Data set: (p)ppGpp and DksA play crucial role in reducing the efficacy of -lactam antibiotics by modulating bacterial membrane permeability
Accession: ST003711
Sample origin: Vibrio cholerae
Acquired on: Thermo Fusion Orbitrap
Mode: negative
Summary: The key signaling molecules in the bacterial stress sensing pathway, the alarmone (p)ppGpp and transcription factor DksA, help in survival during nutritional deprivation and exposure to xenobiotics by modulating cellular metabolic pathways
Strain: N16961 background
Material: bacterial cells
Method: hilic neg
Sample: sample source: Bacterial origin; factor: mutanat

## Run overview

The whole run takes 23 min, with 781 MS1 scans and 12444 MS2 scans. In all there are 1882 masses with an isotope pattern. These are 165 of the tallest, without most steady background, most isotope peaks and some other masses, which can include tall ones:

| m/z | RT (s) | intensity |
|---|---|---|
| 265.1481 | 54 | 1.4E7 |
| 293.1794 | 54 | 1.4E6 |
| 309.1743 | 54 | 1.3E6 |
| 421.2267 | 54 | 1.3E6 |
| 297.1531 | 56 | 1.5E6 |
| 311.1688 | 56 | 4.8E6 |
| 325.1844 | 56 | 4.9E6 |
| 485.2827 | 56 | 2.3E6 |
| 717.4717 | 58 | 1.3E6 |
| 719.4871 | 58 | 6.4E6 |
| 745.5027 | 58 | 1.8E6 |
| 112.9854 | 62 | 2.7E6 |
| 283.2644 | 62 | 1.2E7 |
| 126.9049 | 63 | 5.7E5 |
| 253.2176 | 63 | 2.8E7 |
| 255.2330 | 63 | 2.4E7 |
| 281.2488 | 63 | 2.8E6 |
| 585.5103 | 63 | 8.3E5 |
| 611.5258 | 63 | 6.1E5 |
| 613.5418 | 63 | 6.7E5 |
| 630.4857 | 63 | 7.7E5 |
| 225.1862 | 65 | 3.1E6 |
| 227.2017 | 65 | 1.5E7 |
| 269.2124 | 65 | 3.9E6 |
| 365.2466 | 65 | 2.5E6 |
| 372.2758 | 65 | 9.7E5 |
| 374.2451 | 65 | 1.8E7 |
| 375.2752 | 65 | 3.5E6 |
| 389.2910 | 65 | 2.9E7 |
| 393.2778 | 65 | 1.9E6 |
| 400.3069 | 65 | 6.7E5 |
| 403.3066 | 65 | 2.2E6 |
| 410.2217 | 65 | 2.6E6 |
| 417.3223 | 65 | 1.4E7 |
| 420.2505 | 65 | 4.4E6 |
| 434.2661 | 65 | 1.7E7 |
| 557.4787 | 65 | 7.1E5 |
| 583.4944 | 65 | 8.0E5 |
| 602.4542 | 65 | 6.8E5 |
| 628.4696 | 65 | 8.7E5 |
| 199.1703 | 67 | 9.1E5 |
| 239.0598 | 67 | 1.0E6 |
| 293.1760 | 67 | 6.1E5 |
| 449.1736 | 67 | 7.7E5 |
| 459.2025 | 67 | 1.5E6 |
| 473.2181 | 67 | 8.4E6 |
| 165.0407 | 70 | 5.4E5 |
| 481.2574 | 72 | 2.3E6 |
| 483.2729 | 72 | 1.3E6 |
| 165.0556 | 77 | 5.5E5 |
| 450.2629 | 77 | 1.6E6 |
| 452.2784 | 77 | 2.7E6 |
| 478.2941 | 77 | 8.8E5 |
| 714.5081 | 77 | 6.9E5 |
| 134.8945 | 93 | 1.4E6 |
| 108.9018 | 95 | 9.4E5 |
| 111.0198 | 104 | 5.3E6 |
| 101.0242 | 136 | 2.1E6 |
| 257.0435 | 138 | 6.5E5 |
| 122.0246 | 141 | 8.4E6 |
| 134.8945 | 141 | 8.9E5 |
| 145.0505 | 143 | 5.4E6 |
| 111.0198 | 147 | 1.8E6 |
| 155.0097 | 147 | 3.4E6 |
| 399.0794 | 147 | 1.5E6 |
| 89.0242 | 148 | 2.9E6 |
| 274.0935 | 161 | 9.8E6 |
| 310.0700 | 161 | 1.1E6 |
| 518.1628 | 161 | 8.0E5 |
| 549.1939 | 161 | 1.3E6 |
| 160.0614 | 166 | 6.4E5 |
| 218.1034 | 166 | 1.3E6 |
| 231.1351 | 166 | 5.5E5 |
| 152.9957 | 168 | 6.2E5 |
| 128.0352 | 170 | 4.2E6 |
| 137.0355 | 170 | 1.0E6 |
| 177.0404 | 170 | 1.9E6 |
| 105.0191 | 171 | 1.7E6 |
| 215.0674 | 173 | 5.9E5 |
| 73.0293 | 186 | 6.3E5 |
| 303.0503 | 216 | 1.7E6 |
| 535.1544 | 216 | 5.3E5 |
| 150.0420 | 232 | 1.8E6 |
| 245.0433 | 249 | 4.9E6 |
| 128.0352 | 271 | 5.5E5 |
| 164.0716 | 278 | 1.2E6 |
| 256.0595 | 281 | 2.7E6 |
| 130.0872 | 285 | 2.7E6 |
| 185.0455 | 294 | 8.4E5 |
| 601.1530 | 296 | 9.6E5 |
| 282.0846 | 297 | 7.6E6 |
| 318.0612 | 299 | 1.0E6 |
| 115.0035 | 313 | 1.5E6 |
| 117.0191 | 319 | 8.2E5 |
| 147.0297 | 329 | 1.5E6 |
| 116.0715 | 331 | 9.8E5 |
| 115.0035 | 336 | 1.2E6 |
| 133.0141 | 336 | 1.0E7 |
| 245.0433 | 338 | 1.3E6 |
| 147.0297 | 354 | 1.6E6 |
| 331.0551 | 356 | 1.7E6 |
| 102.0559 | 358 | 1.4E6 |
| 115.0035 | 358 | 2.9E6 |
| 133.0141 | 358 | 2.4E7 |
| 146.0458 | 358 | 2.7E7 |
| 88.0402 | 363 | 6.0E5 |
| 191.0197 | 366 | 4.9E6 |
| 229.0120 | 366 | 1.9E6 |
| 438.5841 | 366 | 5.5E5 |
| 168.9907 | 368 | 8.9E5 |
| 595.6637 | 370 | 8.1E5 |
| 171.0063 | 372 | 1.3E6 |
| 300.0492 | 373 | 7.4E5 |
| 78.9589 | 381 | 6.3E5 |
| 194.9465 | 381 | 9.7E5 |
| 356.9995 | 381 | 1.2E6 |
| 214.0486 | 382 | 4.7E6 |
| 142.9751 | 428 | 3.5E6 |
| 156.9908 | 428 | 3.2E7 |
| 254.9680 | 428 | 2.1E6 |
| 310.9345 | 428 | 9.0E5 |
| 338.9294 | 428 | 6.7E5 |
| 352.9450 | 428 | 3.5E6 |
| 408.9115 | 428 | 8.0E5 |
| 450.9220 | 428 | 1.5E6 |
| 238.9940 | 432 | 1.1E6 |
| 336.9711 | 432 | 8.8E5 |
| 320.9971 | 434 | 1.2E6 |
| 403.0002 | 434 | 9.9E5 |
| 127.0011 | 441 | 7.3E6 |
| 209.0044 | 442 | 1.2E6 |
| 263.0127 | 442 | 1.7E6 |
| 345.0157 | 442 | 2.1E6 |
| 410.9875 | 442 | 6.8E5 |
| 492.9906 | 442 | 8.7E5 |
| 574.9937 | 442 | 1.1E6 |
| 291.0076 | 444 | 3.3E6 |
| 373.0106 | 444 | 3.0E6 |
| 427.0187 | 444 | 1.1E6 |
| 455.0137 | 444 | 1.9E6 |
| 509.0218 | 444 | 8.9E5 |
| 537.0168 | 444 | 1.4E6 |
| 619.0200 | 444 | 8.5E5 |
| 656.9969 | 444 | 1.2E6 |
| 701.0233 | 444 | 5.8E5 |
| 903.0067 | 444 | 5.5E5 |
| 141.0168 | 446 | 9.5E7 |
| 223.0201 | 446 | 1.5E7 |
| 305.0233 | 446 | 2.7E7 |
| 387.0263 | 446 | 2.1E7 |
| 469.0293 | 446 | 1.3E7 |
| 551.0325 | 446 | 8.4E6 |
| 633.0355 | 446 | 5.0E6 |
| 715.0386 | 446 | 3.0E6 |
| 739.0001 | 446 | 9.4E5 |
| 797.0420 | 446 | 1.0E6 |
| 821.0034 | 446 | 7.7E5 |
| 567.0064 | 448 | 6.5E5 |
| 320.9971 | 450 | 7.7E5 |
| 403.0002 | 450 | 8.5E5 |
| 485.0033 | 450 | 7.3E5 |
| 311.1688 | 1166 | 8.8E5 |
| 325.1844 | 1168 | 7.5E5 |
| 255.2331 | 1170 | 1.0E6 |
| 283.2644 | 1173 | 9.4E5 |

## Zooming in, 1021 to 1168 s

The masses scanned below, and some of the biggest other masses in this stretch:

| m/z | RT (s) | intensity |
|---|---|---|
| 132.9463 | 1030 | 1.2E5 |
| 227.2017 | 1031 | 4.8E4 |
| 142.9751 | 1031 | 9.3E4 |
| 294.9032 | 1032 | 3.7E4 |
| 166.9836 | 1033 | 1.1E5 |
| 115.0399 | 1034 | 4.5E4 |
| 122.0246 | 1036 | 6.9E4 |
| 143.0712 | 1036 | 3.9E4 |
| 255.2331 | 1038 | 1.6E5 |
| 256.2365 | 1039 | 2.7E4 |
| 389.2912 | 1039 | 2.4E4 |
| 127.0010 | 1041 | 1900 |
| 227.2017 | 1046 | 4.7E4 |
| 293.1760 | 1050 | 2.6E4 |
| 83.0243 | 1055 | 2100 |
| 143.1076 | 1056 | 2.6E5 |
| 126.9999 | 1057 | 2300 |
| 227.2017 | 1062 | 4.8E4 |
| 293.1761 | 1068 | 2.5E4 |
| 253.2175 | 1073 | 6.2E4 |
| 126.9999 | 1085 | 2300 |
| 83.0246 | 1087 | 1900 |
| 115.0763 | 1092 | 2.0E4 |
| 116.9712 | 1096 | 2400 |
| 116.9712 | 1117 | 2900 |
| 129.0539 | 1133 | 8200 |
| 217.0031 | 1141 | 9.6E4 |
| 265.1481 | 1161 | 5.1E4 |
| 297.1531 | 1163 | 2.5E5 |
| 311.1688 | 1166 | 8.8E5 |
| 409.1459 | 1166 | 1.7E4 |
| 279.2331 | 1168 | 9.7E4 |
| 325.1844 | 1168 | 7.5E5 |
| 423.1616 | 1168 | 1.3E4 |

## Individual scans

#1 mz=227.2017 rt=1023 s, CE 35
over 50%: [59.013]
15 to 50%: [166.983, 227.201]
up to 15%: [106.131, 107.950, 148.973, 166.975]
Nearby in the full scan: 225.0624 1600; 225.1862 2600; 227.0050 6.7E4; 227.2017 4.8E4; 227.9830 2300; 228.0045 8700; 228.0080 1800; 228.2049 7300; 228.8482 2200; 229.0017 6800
Likely formula C14H28O2 ([M-H]-, ion C14H27O2-). Class: Fatty Acyls.
Ranked candidates for C14H28O2 [M-H]-: Dodecyl acetate, CCCCCCCCCCCCOC(C)=O 0.11; Myristic acid, CCCCCCCCCCCCCC(=O)O 0.10; other 0.79
Assigned peaks: 227.201 precursor; 59.013 C2H3O2-

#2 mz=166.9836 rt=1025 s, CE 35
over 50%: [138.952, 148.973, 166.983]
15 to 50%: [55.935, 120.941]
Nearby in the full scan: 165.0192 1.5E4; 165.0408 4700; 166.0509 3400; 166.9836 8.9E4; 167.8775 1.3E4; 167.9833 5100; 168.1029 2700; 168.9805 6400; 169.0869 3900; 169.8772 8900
Likely inorganic or metal-containing ion. This scan alone may not settle the call.

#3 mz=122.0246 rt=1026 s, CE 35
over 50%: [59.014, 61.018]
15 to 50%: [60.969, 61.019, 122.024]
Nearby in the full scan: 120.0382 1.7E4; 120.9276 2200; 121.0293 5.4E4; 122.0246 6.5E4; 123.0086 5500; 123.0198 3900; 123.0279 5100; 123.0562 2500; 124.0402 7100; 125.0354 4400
Best ion formula, uncertain: C6H4NO2-.

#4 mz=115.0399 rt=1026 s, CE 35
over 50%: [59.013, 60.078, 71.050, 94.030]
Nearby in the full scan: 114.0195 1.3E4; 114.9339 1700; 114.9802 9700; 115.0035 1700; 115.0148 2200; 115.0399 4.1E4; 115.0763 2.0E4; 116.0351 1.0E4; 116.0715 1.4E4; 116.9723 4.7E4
Best ion formula, uncertain: C5H7O3-.
Ranked candidates for C5H8O3 [M-H]-: 5-oxopentanoate, O=CCCCC(=O)O 0.25; 3-Oxopentanoic acid, CCC(=O)CC(=O)O 0.03; other 0.72
Assigned peaks: 71.050 C4H7O-; 59.013 C2H3O2-

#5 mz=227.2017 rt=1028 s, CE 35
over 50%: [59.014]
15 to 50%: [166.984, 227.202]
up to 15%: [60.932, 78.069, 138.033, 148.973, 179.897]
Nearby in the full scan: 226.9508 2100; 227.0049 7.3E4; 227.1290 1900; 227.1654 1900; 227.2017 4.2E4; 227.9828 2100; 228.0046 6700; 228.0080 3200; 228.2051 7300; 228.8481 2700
Likely formula C14H28O2 ([M-H]-, ion C14H27O2-). Class: Fatty Acyls.
Ranked candidates for C14H28O2 [M-H]-: Dodecyl acetate, CCCCCCCCCCCCOC(C)=O 0.11; Myristic acid, CCCCCCCCCCCCCC(=O)O 0.10; other 0.79
Assigned peaks: 227.202 precursor; 59.014 C2H3O2-

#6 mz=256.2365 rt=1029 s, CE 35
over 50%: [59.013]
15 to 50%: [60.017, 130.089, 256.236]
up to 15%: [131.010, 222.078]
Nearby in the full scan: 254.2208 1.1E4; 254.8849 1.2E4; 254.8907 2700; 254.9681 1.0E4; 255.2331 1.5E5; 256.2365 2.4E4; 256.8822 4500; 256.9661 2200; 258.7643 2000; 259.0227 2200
Ion formula C16H31O2-; adduct and structure open. What was isolated is the M+1 isotope of that ion.

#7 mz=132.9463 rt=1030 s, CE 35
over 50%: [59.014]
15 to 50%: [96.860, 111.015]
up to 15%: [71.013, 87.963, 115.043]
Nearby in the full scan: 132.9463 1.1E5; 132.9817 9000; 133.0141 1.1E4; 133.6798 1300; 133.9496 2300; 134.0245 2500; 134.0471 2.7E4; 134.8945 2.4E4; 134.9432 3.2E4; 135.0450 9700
No confident match or formula.

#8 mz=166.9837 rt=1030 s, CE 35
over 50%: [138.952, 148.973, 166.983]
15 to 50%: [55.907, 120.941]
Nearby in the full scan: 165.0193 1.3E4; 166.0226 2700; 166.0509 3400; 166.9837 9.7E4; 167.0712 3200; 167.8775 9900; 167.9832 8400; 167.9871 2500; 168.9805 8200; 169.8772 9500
Likely inorganic or metal-containing ion. This scan alone may not settle the call.

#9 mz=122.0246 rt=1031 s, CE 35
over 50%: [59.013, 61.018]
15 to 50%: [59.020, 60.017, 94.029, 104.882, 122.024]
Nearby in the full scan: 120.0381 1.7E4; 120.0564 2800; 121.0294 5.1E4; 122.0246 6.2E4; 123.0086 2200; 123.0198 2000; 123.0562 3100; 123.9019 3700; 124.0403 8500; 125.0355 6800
Likely formula C6H5NO2 ([M-H]-, ion C6H4NO2-).

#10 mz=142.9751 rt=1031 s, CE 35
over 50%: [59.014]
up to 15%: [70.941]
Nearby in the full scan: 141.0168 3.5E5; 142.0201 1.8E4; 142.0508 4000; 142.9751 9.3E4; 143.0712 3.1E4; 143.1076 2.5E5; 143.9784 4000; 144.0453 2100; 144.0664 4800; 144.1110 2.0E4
Best ion formula, uncertain: C2H4ClO5-. Another ion of the same compound would help confirm this. The spectrum may be mixed.

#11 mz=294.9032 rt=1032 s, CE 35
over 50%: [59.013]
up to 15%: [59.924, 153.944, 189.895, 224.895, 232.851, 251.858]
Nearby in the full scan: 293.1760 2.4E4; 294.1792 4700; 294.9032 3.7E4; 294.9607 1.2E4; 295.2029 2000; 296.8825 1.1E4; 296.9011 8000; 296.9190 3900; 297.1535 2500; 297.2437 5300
Likely inorganic or metal-containing ion.

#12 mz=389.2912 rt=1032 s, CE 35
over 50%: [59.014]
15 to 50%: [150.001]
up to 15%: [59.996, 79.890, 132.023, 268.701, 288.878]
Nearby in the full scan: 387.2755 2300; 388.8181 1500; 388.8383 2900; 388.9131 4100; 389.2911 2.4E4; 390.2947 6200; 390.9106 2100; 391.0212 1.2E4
Best ion formula, uncertain: C21H41O6-.
Assigned peaks: 59.014 C2H3O2-

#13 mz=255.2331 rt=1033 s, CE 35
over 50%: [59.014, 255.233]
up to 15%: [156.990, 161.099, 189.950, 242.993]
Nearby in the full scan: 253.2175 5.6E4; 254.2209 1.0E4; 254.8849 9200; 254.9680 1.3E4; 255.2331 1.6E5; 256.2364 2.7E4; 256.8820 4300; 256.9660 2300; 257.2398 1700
Likely formula C16H32O2 ([M-H]-, ion C16H31O2-).
Ranked candidates for C16H32O2 [M-H]-: Tetradecyl acetate, CCCCCCCCCCCCCCOC(C)=O 0.19; tetradecan-2-yl acetate, CCCCCCCCCCCCC(C)OC(C)=O 0.03; other 0.78
Assigned peaks: 255.233 precursor; 59.014 C2H3O2-

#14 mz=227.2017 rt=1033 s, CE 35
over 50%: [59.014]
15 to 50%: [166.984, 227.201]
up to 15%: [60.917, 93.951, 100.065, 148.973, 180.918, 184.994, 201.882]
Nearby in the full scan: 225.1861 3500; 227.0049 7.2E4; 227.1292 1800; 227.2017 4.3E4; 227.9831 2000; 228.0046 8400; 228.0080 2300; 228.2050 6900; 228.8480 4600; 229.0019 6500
Likely formula C14H28O2 ([M-H]-, ion C14H27O2-). Class: Fatty Acyls.
Ranked candidates for C14H28O2 [M-H]-: Dodecyl acetate, CCCCCCCCCCCCOC(C)=O 0.11; Myristic acid, CCCCCCCCCCCCCC(=O)O 0.10; other 0.79
Assigned peaks: 227.201 precursor; 59.014 C2H3O2-

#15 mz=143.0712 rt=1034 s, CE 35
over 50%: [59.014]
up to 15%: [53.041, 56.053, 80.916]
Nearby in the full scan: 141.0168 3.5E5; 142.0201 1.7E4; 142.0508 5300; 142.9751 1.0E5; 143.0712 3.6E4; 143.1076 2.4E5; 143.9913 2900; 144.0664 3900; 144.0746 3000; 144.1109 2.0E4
Likely formula C7H12O3 ([M-H]-, ion C7H11O3-). The spectrum may be mixed.
Assigned peaks: 59.014 C2H3O2-

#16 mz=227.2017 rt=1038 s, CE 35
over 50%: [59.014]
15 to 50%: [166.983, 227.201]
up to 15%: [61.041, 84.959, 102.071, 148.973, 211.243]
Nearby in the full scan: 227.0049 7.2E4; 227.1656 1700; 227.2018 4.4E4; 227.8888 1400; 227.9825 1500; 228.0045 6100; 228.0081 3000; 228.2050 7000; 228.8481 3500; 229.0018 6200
Likely formula C14H28O2 ([M-H]-, ion C14H27O2-). Class: Fatty Acyls.
Ranked candidates for C14H28O2 [M-H]-: Dodecyl acetate, CCCCCCCCCCCCOC(C)=O 0.11; Myristic acid, CCCCCCCCCCCCCC(=O)O 0.10; other 0.79
Assigned peaks: 227.201 precursor; 59.014 C2H3O2-

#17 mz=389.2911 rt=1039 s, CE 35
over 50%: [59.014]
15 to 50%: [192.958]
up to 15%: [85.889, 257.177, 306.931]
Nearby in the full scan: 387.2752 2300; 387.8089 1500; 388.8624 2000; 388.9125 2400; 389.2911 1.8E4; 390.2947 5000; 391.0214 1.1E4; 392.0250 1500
Ion formula C21H41O6-; adduct and structure open.
Assigned peaks: 59.014 C2H3O2-

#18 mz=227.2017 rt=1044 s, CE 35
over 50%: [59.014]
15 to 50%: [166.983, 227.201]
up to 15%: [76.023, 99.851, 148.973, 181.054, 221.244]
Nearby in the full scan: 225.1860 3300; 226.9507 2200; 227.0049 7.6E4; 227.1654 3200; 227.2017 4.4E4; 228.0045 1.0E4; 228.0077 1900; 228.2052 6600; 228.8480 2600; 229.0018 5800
Likely formula C14H28O2 ([M-H]-, ion C14H27O2-). Class: Fatty Acyls.
Ranked candidates for C14H28O2 [M-H]-: Dodecyl acetate, CCCCCCCCCCCCOC(C)=O 0.11; Myristic acid, CCCCCCCCCCCCCC(=O)O 0.10; other 0.79
Assigned peaks: 227.201 precursor; 59.014 C2H3O2-

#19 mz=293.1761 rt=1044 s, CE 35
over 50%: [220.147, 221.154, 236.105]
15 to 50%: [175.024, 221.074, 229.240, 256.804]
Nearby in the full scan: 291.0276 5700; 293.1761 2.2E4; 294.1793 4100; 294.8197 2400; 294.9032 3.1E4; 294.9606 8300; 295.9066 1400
Ion formula C17H25O4-; adduct and structure open.
Assigned peaks: 236.105 C13H16O4-•; 221.154 C14H21O2-; 220.147 C14H20O2-•

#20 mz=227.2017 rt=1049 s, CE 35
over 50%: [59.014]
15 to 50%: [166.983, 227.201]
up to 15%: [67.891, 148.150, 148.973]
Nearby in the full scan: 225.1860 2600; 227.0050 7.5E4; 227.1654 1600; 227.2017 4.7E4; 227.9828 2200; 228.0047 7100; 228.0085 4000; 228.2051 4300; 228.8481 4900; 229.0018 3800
Likely formula C14H28O2 ([M-H]-, ion C14H27O2-). Class: Fatty Acyls.
Ranked candidates for C14H28O2 [M-H]-: Dodecyl acetate, CCCCCCCCCCCCOC(C)=O 0.11; Myristic acid, CCCCCCCCCCCCCC(=O)O 0.10; other 0.79
Assigned peaks: 227.201 precursor; 59.014 C2H3O2-

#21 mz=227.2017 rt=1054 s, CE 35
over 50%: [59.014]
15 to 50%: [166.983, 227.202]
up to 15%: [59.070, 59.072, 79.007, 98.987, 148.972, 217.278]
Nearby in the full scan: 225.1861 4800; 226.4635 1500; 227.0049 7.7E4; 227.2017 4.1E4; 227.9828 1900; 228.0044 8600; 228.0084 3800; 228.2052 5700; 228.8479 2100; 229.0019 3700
Likely formula C14H28O2 ([M-H]-, ion C14H27O2-). Class: Fatty Acyls.
Ranked candidates for C14H28O2 [M-H]-: Dodecyl acetate, CCCCCCCCCCCCOC(C)=O 0.11; Myristic acid, CCCCCCCCCCCCCC(=O)O 0.10; other 0.79
Assigned peaks: 227.202 precursor; 59.014 C2H3O2-

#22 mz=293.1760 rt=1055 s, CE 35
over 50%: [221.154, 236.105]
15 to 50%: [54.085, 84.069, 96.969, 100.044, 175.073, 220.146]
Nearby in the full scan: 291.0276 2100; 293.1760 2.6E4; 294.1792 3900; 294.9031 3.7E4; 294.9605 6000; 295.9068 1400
Ion formula C17H25O4-; adduct and structure open.
Assigned peaks: 236.105 C13H16O4-•; 221.154 C14H21O2-; 220.146 C14H20O2-•

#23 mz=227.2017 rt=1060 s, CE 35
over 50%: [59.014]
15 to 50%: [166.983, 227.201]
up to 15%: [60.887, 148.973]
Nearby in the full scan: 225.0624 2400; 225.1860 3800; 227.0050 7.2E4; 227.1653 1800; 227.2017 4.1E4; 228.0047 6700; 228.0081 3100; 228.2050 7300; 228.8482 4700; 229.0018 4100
Likely formula C14H28O2 ([M-H]-, ion C14H27O2-). Class: Fatty Acyls.
Ranked candidates for C14H28O2 [M-H]-: Dodecyl acetate, CCCCCCCCCCCCOC(C)=O 0.11; Myristic acid, CCCCCCCCCCCCCC(=O)O 0.10; other 0.79
Assigned peaks: 227.201 precursor; 59.014 C2H3O2-

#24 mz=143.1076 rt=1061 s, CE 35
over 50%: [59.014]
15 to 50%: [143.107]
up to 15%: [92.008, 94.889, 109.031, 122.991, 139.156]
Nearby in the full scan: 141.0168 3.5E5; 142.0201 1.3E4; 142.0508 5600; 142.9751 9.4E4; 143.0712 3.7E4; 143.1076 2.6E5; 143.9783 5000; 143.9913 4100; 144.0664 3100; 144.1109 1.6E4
Likely formula C8H16O2 ([M-H]-, ion C8H15O2-).
Ranked candidates for C8H16O2 [M-H]-: Hexyl acetate, CCCCCCOC(C)=O 0.23; other 0.77
Assigned peaks: 143.107 precursor; 59.014 C2H3O2-

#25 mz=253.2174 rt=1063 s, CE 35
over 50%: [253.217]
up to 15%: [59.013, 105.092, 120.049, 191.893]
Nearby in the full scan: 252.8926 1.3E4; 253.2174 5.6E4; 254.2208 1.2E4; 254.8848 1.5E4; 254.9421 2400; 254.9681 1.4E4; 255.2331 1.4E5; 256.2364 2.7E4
Ion formula C16H29O2-; adduct and structure open.
Ranked candidates for C16H30O2 [M-H]-: 11Z-Tetradecenyl acetate, CCC=CCCCCCCCCCCOC(C)=O 0.25; other 0.75
Assigned peaks: 253.217 precursor; 105.092 C5H13O2-; 59.013 C2H3O2-

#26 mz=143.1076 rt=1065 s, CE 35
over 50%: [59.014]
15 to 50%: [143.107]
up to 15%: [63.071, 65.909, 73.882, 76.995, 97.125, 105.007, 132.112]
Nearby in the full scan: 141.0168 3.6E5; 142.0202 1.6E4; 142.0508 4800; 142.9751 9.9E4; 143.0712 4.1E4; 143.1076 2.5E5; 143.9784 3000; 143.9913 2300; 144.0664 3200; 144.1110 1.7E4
Likely formula C8H16O2 ([M-H]-, ion C8H15O2-).
Ranked candidates for C8H16O2 [M-H]-: Hexyl acetate, CCCCCCOC(C)=O 0.20; other 0.80
Assigned peaks: 143.107 precursor; 59.014 C2H3O2-

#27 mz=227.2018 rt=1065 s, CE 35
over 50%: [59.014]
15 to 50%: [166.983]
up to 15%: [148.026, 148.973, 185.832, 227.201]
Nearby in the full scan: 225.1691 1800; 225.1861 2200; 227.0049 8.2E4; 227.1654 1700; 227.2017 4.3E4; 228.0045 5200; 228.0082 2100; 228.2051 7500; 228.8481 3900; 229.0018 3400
Likely formula C14H28O2 ([M-H]-, ion C14H27O2-). Class: Fatty Acyls.
Ranked candidates for C14H28O2 [M-H]-: Dodecyl acetate, CCCCCCCCCCCCOC(C)=O 0.11; Myristic acid, CCCCCCCCCCCCCC(=O)O 0.10; other 0.79
Assigned peaks: 227.201 precursor; 59.014 C2H3O2-

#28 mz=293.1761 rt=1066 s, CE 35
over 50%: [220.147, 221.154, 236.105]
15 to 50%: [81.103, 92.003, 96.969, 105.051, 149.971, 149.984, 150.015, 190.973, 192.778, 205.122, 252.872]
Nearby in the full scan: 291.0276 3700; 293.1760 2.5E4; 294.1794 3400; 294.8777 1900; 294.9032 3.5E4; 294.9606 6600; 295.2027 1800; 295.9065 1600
Ion formula C17H25O4-; adduct and structure open. Class: Prenol lipids.
Assigned peaks: 236.105 C13H16O4-•; 221.154 C14H21O2-; 220.147 C14H20O2-•; 205.122 C13H17O2-

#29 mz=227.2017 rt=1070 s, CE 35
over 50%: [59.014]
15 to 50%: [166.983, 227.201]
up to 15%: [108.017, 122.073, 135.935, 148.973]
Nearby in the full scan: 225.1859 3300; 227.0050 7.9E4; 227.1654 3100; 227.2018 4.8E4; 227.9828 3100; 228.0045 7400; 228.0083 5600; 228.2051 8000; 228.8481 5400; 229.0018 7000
Likely formula C14H28O2 ([M-H]-, ion C14H27O2-). Class: Fatty Acyls.
Ranked candidates for C14H28O2 [M-H]-: Dodecyl acetate, CCCCCCCCCCCCOC(C)=O 0.11; Myristic acid, CCCCCCCCCCCCCC(=O)O 0.10; other 0.79
Assigned peaks: 227.201 precursor; 59.014 C2H3O2-

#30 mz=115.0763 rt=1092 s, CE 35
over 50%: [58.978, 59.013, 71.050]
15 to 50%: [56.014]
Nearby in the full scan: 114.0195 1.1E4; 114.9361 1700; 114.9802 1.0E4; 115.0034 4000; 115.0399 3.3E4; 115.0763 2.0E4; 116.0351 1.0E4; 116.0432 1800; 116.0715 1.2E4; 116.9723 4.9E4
Ion formula C6H11O2-; adduct and structure open.
Assigned peaks: 71.050 C4H7O-; 59.013 C2H3O2-

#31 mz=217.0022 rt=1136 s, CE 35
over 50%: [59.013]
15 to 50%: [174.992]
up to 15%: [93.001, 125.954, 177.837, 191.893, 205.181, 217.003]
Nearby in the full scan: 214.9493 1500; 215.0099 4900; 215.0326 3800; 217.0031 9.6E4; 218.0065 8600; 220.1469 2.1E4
Ranked ion formulas (unconfirmed): C7H6ClN2O4-, score 0.15. Mass differences fit C2H2O to 174.992.

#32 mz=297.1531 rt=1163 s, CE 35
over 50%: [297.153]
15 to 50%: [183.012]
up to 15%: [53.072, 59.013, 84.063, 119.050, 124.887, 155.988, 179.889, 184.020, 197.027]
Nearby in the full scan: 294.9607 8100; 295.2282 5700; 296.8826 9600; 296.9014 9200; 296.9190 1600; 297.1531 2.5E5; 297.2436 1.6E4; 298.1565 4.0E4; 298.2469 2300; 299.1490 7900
Likely formula C16H26O3S ([M-H]-, ion C16H25O3S-). Class: Benzene and substituted derivatives.
Ranked candidates for C16H26O3S [M-H]-: 4-decan-3-ylbenzenesulfonic acid, CCCCCCCC(CC)c1ccc(S(=O)(=O)O)cc1 0.09; 4-decan-2-ylbenzenesulfonic acid, CCCCCCCCC(C)c1ccc(S(=O)(=O)O)cc1 0.07; 4-decylbenzenesulfonic acid, CCCCCCCCCCc1ccc(S(=O)(=O)O)cc1 0.05; 4-decan-5-ylbenzenesulfonic acid, CCCCCC(CCCC)c1ccc(S(=O)(=O)O)cc1 0.04; C10-LAS, CCCCCCC(CCC)c1ccc(S(=O)(=O)O)cc1 0.04; other 0.71
Assigned peaks: 297.153 precursor; 184.020 C8H8O3S-•; 183.012 C8H7O3S-; 59.013 C2H3O2-

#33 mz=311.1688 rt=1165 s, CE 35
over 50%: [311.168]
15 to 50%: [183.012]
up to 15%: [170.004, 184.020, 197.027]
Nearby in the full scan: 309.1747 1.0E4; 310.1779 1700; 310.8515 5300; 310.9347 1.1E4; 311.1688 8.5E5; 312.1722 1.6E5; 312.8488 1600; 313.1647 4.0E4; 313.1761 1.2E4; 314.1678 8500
Likely formula C17H28O3S ([M-H]-, ion C17H27O3S-). Class: Benzene and substituted derivatives.
Ranked candidates for C17H28O3S [M-H]-: 4-undecan-3-ylbenzenesulfonic acid, CCCCCCCCC(CC)c1ccc(S(=O)(=O)O)cc1 0.13; 4-undecan-6-ylbenzenesulfonic acid, CCCCCC(CCCCC)c1ccc(S(=O)(=O)O)cc1 0.11; C11-LAS, CCCCCCC(CCCC)c1ccc(S(=O)(=O)O)cc1 0.07; 4-undecan-2-ylbenzenesulfonic acid, CCCCCCCCCC(C)c1ccc(S(=O)(=O)O)cc1 0.07; other 0.62
Assigned peaks: 311.168 precursor; 184.020 C8H8O3S-•; 183.012 C8H7O3S-

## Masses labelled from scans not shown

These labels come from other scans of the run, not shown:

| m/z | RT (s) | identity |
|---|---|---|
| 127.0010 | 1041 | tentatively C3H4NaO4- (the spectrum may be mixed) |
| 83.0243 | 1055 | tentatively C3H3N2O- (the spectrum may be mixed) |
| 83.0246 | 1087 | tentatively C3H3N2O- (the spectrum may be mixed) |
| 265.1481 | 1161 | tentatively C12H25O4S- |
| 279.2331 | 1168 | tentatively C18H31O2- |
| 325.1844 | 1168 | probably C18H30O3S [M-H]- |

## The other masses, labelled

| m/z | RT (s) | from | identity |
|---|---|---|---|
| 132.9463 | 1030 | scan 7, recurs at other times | unknown (perhaps background, or a peak's tail) |
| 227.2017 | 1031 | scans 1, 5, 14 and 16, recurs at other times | probably C14H28O2 [M-H]- (perhaps background, or a peak's tail) |
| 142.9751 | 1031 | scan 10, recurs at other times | tentatively C2H4ClO5- (the spectrum may be mixed) (perhaps background, or a peak's tail) |
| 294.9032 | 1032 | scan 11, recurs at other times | probably an inorganic or metal-containing ion (perhaps background, or a peak's tail) |
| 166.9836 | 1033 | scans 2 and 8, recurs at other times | probably an inorganic or metal-containing ion (perhaps background, or a peak's tail) |
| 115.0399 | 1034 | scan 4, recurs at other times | tentatively C5H7O3- (perhaps background, or a peak's tail) |
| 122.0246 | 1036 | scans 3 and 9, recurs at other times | probably C6H5NO2 [M-H]- (perhaps background, or a peak's tail) |
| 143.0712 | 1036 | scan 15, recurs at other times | probably C7H12O3 [M-H]- (the spectrum may be mixed) (perhaps background, or a peak's tail) |
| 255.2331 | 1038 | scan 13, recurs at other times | probably C16H32O2 [M-H]- (perhaps background, or a peak's tail) |
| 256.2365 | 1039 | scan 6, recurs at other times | perhaps an isotope peak of C16H31O2- (perhaps background, or a peak's tail) |
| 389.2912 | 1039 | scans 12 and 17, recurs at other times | tentatively C21H41O6- (perhaps background, or a peak's tail) |
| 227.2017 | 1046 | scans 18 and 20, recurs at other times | probably C14H28O2 [M-H]- (perhaps background, or a peak's tail) |
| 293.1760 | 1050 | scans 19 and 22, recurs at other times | C17H25O4- (perhaps background, or a peak's tail) |
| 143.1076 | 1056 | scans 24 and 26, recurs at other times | probably C8H16O2 [M-H]- (perhaps background, or a peak's tail) |
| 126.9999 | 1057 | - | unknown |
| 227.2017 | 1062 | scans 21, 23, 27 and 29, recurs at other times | probably C14H28O2 [M-H]- (perhaps background, or a peak's tail) |
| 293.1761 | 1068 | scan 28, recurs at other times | C17H25O4- (perhaps background, or a peak's tail) |
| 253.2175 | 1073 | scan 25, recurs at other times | C16H29O2- (perhaps background, or a peak's tail) |
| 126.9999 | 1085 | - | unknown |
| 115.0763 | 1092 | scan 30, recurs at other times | C6H11O2- (perhaps background, or a peak's tail) |
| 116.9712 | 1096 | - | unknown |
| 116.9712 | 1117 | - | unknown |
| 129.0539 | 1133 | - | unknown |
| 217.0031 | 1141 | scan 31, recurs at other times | unknown (perhaps background, or a peak's tail) |
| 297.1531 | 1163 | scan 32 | probably C16H26O3S [M-H]- |
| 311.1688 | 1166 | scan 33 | probably C17H28O3S [M-H]- |
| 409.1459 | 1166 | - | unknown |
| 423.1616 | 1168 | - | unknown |